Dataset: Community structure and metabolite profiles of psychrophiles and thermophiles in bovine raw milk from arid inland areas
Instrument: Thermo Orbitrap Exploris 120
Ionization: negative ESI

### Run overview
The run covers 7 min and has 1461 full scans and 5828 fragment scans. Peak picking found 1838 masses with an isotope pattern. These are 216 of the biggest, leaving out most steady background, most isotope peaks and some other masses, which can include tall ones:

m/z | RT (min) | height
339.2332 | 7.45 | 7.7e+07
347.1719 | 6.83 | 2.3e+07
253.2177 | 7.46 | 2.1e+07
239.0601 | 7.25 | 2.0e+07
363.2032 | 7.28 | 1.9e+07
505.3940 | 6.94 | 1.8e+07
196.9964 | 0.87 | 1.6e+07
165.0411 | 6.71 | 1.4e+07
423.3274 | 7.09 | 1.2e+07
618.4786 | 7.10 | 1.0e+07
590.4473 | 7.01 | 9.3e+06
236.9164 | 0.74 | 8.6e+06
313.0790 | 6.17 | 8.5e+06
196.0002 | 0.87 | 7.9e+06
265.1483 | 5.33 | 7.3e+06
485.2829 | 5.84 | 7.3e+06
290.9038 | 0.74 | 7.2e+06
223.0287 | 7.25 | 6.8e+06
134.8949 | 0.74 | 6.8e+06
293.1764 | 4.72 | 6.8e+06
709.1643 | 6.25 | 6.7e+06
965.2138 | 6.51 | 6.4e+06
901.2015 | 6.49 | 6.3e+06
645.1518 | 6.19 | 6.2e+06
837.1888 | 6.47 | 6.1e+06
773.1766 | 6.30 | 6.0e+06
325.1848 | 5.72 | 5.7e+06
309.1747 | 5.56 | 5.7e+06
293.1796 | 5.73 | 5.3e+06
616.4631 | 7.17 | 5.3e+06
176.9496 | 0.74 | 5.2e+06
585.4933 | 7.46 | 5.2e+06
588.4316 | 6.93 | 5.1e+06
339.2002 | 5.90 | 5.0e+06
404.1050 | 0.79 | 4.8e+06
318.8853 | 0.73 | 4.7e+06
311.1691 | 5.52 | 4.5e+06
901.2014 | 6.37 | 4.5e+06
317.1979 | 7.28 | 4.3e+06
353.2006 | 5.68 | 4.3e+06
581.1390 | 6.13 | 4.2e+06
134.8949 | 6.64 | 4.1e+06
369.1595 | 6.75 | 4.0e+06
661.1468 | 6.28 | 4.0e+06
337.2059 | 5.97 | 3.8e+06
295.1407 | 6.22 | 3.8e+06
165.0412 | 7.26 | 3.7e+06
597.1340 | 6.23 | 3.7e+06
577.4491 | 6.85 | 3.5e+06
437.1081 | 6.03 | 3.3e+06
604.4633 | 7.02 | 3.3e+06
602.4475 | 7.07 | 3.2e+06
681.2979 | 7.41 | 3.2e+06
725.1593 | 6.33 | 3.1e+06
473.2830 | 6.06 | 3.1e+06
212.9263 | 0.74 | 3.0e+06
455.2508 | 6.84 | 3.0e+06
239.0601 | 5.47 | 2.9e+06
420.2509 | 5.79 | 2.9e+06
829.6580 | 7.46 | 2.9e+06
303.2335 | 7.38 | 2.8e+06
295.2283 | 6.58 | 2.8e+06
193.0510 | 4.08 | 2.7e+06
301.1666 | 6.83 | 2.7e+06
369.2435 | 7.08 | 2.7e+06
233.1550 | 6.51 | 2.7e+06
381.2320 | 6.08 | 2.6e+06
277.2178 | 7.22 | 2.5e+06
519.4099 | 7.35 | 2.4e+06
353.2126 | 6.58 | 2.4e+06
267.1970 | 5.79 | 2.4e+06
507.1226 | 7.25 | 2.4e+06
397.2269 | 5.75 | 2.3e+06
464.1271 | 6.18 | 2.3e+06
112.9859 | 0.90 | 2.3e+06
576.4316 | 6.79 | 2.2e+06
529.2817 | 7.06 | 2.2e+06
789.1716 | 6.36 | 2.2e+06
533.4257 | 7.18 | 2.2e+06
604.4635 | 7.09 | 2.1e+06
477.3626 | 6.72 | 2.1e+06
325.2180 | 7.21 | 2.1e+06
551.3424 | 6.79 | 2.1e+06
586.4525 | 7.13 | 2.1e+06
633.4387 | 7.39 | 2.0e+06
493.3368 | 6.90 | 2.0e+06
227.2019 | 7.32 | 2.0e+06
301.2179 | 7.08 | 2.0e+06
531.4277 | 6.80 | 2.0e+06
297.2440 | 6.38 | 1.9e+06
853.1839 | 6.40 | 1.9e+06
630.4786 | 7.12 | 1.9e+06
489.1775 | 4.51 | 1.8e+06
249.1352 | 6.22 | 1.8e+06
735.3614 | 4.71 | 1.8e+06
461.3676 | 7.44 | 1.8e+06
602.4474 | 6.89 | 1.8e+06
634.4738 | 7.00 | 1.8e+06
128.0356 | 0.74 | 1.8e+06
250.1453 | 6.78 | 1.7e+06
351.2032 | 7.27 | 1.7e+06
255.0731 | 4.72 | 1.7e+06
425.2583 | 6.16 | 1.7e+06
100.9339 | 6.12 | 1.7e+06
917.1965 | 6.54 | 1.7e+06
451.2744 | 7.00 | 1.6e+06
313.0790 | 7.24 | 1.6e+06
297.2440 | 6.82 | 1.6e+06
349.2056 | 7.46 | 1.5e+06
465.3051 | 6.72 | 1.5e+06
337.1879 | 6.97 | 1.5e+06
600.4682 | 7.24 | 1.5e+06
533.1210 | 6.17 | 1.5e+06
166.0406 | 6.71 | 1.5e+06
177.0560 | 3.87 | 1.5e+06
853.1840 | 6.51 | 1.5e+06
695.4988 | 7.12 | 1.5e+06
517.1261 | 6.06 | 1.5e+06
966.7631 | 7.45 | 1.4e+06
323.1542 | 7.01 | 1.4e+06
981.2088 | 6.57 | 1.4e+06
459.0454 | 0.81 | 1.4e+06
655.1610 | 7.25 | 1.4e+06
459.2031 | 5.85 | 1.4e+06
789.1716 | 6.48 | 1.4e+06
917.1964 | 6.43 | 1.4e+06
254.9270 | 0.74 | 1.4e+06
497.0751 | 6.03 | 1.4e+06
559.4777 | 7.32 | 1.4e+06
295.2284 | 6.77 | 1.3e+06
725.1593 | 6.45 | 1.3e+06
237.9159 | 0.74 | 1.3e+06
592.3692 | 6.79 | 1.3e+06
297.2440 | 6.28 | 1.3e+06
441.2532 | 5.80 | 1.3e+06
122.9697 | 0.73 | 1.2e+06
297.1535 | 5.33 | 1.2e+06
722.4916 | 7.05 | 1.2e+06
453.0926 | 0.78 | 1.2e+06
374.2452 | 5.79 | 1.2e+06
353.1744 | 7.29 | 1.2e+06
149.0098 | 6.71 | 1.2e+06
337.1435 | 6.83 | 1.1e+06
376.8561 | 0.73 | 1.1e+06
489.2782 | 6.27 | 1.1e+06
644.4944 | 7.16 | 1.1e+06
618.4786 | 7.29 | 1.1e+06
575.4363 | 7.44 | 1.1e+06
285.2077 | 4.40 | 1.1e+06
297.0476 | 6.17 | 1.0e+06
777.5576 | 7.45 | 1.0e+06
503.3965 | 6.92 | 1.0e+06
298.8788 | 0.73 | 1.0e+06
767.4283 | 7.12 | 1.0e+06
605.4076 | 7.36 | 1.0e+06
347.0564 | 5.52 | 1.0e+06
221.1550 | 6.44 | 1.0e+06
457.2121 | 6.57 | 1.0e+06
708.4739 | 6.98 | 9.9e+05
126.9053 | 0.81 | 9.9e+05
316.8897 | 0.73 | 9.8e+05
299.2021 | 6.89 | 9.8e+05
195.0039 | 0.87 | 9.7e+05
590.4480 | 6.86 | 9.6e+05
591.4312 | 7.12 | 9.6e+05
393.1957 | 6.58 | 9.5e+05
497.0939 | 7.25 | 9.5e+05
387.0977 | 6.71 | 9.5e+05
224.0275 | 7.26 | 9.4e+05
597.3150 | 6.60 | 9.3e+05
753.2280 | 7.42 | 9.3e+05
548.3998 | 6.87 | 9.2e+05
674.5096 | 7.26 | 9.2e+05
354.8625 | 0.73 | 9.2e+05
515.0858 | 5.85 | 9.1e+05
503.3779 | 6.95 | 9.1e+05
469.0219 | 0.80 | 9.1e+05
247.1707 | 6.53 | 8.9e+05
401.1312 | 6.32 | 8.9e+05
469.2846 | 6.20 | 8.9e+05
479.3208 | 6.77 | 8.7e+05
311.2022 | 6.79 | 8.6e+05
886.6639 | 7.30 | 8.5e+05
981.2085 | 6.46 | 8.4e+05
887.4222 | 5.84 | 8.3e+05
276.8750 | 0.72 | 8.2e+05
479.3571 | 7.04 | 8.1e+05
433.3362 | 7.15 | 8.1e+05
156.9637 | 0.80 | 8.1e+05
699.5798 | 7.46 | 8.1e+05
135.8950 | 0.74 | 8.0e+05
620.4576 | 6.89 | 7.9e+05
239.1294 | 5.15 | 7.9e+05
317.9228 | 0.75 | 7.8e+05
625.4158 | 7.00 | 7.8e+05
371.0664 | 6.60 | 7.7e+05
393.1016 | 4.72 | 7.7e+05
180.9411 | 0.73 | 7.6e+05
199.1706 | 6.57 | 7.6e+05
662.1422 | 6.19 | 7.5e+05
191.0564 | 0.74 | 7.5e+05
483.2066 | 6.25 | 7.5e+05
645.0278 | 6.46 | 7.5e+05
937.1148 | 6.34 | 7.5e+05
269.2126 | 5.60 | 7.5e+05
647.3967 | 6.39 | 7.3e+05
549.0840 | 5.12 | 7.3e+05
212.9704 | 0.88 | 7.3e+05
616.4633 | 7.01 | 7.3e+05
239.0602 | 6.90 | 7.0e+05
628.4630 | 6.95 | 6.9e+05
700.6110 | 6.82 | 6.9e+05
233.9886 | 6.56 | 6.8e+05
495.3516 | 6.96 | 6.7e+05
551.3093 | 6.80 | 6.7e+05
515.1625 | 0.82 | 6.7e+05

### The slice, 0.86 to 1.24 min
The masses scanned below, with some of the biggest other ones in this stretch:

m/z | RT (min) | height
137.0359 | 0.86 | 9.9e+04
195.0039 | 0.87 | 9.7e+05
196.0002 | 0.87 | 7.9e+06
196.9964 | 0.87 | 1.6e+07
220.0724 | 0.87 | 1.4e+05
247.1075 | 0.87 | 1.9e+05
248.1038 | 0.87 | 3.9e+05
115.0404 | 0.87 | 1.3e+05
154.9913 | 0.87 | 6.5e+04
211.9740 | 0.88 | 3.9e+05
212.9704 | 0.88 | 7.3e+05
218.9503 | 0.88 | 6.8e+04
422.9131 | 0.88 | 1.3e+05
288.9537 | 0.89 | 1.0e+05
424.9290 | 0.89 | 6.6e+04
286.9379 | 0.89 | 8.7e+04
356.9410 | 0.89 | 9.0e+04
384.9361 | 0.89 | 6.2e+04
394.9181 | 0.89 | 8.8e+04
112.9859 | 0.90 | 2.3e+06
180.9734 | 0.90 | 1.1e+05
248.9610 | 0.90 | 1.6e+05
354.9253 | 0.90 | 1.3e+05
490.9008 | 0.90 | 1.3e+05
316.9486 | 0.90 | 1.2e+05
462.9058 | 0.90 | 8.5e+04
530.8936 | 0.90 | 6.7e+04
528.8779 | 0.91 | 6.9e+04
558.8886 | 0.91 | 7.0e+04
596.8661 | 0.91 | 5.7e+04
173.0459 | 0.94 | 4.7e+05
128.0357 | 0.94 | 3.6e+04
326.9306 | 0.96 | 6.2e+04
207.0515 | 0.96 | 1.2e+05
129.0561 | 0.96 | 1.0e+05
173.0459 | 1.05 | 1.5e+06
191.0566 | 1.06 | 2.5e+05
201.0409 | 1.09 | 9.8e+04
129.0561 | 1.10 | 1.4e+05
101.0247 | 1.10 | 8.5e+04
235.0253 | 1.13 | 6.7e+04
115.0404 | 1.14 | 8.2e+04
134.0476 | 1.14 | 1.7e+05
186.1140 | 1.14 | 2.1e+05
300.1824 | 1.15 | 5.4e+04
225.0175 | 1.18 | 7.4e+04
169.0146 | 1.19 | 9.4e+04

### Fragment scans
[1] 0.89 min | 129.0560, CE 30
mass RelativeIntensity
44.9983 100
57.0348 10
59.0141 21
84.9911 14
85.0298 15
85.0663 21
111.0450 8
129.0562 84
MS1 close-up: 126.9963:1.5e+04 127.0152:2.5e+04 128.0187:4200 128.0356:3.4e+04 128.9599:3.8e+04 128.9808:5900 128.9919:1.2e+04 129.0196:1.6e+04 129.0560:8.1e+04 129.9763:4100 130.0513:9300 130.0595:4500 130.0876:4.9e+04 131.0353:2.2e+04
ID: Fragment formulas: 111.0450 C6H7O2-, 85.0663 C5H9O-, 85.0298 C4H5O2-, 59.0141 C2H3O2-, 57.0348 C3H5O-, 44.9983 CHO2-. Ion formula C6H9O3-; adduct and structure open. Estimated probability 1.00.

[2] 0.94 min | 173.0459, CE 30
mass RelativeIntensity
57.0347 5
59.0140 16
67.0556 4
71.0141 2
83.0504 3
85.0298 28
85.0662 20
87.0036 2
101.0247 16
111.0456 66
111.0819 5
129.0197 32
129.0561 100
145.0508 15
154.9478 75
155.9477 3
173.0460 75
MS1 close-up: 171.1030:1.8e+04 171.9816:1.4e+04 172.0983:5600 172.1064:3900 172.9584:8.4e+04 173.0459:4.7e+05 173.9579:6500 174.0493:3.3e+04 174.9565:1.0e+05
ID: Fragment formulas: 129.0561 C6H9O3-, 129.0197 C5H5O4-, 111.0456 C6H7O2-, 85.0298 C4H5O2-. Ion C7H9O5-, likely [M-H]- of C7H10O5; structure open. Estimated probability 0.99.
Possible structures for C7H10O5 [M-H]- (probability): 0.30 2-Oxoheptanedioic acid, O=C(O)CCCCC(=O)C(=O)O; 0.05 C=C(C(=O)O)C(O)CCC(=O)O (in silico); 0.04 2-(2-oxoethyl)pentanedioic acid, O=CCC(CCC(=O)O)C(=O)O; 0.03 O=C(O)CCC1OC(=O)CC1O (in silico); 0.58 other

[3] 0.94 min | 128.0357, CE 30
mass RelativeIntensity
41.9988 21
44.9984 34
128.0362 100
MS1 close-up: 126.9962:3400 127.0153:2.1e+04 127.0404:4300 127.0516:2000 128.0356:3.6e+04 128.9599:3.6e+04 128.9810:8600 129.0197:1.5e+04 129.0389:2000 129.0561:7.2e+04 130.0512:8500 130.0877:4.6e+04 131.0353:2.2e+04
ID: Fragments: 44.9984 CHO2-, 41.9988 CNO-. Ion formula C5H6NO3-; adduct and structure open. Estimated probability 0.99.
Possible structures for C5H7NO3 [M-H]- (probability): 0.15 dimethadione, CC1(C)OC(=O)N=C1O; 0.15 Pyroglutamic acid, O=C1CCC(C(=O)O)N1; 0.05 3-hydroxy-2,3-dihydro-1H-pyrrole-5-carboxylic acid, O=C(O)C1=CC(O)CN1; 0.04 3-methyl-4-oxoazetidine-2-carboxylic acid, CC1C(=O)NC1C(=O)O; 0.61 other

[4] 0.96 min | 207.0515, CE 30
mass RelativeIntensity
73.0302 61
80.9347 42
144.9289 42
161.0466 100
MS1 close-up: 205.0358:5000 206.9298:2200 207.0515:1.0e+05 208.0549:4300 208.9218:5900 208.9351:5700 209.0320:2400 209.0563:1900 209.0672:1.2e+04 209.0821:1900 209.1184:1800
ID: Assigned ions: 161.0466 C6H9O5-, 73.0302 C3H5O2-. Ion formula C7H11O7-; adduct and structure open. Estimated probability 1.00.

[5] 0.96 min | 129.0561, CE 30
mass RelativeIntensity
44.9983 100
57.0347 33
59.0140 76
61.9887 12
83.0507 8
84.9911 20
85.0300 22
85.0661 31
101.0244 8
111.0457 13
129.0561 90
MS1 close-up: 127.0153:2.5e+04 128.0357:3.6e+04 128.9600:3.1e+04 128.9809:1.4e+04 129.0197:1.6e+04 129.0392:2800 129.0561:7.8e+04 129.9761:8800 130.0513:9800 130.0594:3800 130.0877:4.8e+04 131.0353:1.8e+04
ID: Fragment formulas: 111.0457 C6H7O2-, 85.0661 C5H9O-, 85.0300 C4H5O2-, 59.0140 C2H3O2-, 57.0347 C3H5O-, 44.9983 CHO2-. Ion formula C6H9O3-; adduct and structure open. Estimated probability 1.00.

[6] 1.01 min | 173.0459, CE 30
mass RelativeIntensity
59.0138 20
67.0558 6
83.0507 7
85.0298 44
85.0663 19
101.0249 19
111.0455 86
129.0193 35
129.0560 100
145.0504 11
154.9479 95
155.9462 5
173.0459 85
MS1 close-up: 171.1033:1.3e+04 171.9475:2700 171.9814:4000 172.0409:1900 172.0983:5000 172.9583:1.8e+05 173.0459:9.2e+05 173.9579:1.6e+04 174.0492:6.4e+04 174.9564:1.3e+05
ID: Peaks explained: 129.0560 C6H9O3-, 111.0455 C6H7O2-. Ion C7H9O5-, likely [M-H]- of C7H10O5; structure open. Estimated probability 0.99.
Possible structures for C7H10O5 [M-H]- (probability): 0.30 2-Oxoheptanedioic acid, O=C(O)CCCCC(=O)C(=O)O; 0.05 C=C(C(=O)O)C(O)CCC(=O)O (in silico); 0.04 2-(2-oxoethyl)pentanedioic acid, O=CCC(CCC(=O)O)C(=O)O; 0.03 O=C(O)CCC1OC(=O)CC1O (in silico); 0.58 other

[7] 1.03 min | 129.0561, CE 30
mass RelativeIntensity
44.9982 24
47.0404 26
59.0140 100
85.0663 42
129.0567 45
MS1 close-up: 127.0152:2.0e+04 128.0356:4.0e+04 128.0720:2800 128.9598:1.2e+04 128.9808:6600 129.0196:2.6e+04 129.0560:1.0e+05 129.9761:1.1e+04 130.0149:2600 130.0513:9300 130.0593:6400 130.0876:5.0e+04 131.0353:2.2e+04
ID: Assigned ions: 85.0663 C5H9O-, 59.0140 C2H3O2-. Ion formula C6H9O3-; adduct and structure open. Estimated probability 0.99.

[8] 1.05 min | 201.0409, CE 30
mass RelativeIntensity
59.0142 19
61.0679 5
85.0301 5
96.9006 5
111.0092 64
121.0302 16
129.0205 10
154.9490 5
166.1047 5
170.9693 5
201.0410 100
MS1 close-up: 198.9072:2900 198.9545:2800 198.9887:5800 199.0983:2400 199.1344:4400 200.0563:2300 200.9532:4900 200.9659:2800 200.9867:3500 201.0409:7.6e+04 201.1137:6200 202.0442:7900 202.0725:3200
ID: Peaks explained: 111.0092 C5H3O3-, 59.0142 C2H3O2-. Ion formula C8H9O6-; adduct and structure open. Estimated probability 1.00.

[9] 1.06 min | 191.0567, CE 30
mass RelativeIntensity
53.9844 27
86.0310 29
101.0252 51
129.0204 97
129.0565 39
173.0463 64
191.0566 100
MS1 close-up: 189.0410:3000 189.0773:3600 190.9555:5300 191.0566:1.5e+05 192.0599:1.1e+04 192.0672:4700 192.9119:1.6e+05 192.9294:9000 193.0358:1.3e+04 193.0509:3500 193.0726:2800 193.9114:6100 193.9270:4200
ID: Assigned ions: 173.0463 C7H9O5-, 129.0204 C5H5O4-, 101.0252 C4H5O3-. Ion formula C7H11O6-; adduct and structure open. Estimated probability 1.00.

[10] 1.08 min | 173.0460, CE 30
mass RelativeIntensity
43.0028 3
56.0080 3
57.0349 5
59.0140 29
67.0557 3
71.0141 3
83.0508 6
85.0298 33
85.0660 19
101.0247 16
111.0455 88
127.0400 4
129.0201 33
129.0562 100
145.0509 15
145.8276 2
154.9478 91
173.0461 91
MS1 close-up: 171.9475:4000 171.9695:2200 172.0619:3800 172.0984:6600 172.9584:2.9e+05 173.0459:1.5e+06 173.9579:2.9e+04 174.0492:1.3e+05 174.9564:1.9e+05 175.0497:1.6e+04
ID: Fragment formulas: 129.0562 C6H9O3-, 111.0455 C6H7O2-, 85.0298 C4H5O2-. Ion C7H9O5-, likely [M-H]- of C7H10O5; structure open. Estimated probability 0.99.
Possible structures for C7H10O5 [M-H]- (probability): 0.30 2-Oxoheptanedioic acid, O=C(O)CCCCC(=O)C(=O)O; 0.05 C=C(C(=O)O)C(O)CCC(=O)O (in silico); 0.04 2-(2-oxoethyl)pentanedioic acid, O=CCC(CCC(=O)O)C(=O)O; 0.03 O=C(O)CCC1OC(=O)CC1O (in silico); 0.58 other

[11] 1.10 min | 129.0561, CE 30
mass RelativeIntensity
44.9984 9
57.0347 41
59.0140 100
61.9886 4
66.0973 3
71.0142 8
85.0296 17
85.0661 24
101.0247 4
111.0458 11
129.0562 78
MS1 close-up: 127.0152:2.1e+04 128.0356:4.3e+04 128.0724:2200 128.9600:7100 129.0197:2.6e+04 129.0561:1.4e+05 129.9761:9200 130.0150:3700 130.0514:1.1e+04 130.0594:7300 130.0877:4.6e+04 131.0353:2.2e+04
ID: Assigned product ions: 111.0458 C6H7O2-, 85.0661 C5H9O-, 85.0296 C4H5O2-, 59.0140 C2H3O2-, 57.0347 C3H5O-, 44.9984 CHO2-. Ion formula C6H9O3-; adduct and structure open. Estimated probability 1.00.

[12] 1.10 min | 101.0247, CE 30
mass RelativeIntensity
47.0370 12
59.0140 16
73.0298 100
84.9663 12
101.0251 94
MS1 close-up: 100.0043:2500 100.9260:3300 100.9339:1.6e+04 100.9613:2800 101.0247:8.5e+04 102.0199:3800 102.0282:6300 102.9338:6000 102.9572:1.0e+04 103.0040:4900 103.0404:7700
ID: Assigned ions: 73.0298 C3H5O2-, 59.0140 C2H3O2-. Ion formula C4H5O3-; adduct and structure open. Estimated probability 0.99.

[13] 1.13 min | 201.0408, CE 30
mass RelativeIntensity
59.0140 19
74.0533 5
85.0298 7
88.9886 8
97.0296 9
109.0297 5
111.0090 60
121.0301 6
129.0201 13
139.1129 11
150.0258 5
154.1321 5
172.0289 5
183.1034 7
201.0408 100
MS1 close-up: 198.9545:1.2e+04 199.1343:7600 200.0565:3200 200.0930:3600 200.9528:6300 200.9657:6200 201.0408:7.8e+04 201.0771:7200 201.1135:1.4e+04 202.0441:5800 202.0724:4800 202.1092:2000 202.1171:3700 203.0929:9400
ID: Fragment formulas: 129.0201 C5H5O4-, 111.0090 C5H3O3-, 59.0140 C2H3O2-. Ion formula C8H9O6-; adduct and structure open. Estimated probability 1.00.

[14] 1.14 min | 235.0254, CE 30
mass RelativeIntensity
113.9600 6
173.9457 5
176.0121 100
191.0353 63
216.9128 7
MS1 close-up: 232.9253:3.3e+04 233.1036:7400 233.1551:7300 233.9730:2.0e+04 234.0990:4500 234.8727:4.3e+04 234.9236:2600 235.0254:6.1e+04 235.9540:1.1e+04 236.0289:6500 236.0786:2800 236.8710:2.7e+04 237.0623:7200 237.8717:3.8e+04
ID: Ion C11H7O6-, likely [M-H]- of C11H8O6; structure open. Estimated probability 0.87.
Possible structures for C11H8O6 [M-H]- (probability): 0.08 7-hydroxy-6-methoxy-2-oxochromene-3-carboxylic acid, COc1cc2cc(C(=O)O)c(=O)oc2cc1O; 0.07 6-Methoxy-8-hydroxyisocoumarin-3-carboxylic acid, COc1cc(O)c2c(=O)oc(C(=O)O)cc2c1; 0.03 5-hydroxy-7-methoxy-4-oxochromene-2-carboxylic acid, COc1cc(O)c2c(=O)cc(C(=O)O)oc2c1; 0.82 other

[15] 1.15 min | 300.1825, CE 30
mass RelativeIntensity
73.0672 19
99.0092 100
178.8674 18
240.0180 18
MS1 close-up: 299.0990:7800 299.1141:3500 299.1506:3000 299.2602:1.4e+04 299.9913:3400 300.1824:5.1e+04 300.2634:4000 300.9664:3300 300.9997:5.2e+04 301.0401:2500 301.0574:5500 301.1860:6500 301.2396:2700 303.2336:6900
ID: Ion formula C15H26NO5-; adduct and structure open. Estimated probability 0.92.

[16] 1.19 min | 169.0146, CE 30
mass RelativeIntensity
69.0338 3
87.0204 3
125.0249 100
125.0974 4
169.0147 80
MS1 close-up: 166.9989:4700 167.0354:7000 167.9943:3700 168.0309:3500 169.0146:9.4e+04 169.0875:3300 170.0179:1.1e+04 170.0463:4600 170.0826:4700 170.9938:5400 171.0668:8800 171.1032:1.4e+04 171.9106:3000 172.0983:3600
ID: Ion formula C7H5O5-; adduct and structure open. Estimated probability 1.00.

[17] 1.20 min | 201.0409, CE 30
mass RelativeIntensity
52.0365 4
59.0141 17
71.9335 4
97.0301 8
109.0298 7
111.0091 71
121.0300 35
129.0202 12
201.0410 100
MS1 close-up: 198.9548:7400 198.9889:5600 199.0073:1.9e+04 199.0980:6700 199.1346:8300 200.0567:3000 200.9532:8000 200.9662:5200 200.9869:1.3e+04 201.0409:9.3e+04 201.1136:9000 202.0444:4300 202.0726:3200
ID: Fragments: 121.0300 C7H5O2-, 111.0091 C5H3O3-. Ion formula C8H9O6-; adduct and structure open. Estimated probability 1.00.

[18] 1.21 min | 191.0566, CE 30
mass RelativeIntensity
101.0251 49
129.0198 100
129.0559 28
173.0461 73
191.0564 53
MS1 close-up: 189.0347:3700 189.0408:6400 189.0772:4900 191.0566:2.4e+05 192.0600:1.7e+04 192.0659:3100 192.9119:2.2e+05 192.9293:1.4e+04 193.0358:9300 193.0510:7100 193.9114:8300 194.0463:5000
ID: Fragment formulas: 173.0461 C7H9O5-, 129.0198 C5H5O4-, 101.0251 C4H5O3-. Ion formula C7H11O6-; adduct and structure open. Estimated probability 1.00.

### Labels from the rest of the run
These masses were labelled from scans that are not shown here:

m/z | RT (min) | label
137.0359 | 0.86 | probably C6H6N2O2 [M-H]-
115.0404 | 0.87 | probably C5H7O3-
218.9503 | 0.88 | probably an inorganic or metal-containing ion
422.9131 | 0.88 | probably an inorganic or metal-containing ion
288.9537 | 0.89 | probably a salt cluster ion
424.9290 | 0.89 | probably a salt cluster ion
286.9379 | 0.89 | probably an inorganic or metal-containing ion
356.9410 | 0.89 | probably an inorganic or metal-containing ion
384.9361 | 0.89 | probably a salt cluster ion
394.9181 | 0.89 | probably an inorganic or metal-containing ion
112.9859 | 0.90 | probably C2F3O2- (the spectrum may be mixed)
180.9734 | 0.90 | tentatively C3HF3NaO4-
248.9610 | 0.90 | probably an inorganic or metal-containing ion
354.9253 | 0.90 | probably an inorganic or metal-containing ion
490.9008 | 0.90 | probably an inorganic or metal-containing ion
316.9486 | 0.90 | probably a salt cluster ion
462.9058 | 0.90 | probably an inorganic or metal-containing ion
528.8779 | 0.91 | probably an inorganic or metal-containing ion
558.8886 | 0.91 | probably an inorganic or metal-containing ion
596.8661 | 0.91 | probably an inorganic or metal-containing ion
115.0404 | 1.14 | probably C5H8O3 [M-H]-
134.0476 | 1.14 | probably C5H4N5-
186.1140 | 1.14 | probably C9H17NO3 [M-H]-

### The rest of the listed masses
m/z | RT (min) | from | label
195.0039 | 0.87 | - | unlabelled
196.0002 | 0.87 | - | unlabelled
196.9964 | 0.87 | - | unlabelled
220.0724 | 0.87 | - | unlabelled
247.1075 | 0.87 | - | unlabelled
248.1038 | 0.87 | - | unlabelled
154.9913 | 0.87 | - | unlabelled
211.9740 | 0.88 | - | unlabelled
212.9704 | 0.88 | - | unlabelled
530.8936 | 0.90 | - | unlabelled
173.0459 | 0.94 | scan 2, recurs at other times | probably C7H10O5 [M-H]- (perhaps background, or a peak's tail)
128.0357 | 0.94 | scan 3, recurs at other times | C5H6NO3- (perhaps background, or a peak's tail)
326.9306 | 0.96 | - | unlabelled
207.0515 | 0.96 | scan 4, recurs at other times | C7H11O7- (perhaps background, or a peak's tail)
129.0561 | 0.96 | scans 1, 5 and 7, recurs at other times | C6H9O3- (perhaps background, or a peak's tail)
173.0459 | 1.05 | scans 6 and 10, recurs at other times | probably C7H10O5 [M-H]- (perhaps background, or a peak's tail)
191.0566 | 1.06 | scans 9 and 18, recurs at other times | C7H11O6- (perhaps background, or a peak's tail)
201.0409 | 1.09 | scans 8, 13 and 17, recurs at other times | C8H9O6- (perhaps background, or a peak's tail)
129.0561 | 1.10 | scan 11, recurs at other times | C6H9O3- (perhaps background, or a peak's tail)
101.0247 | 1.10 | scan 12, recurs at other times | C4H5O3- (perhaps background, or a peak's tail)
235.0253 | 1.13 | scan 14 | probably C11H8O6 [M-H]-
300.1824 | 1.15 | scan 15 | C15H26NO5-
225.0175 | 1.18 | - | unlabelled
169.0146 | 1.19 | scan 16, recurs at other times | C7H5O5- (perhaps background, or a peak's tail)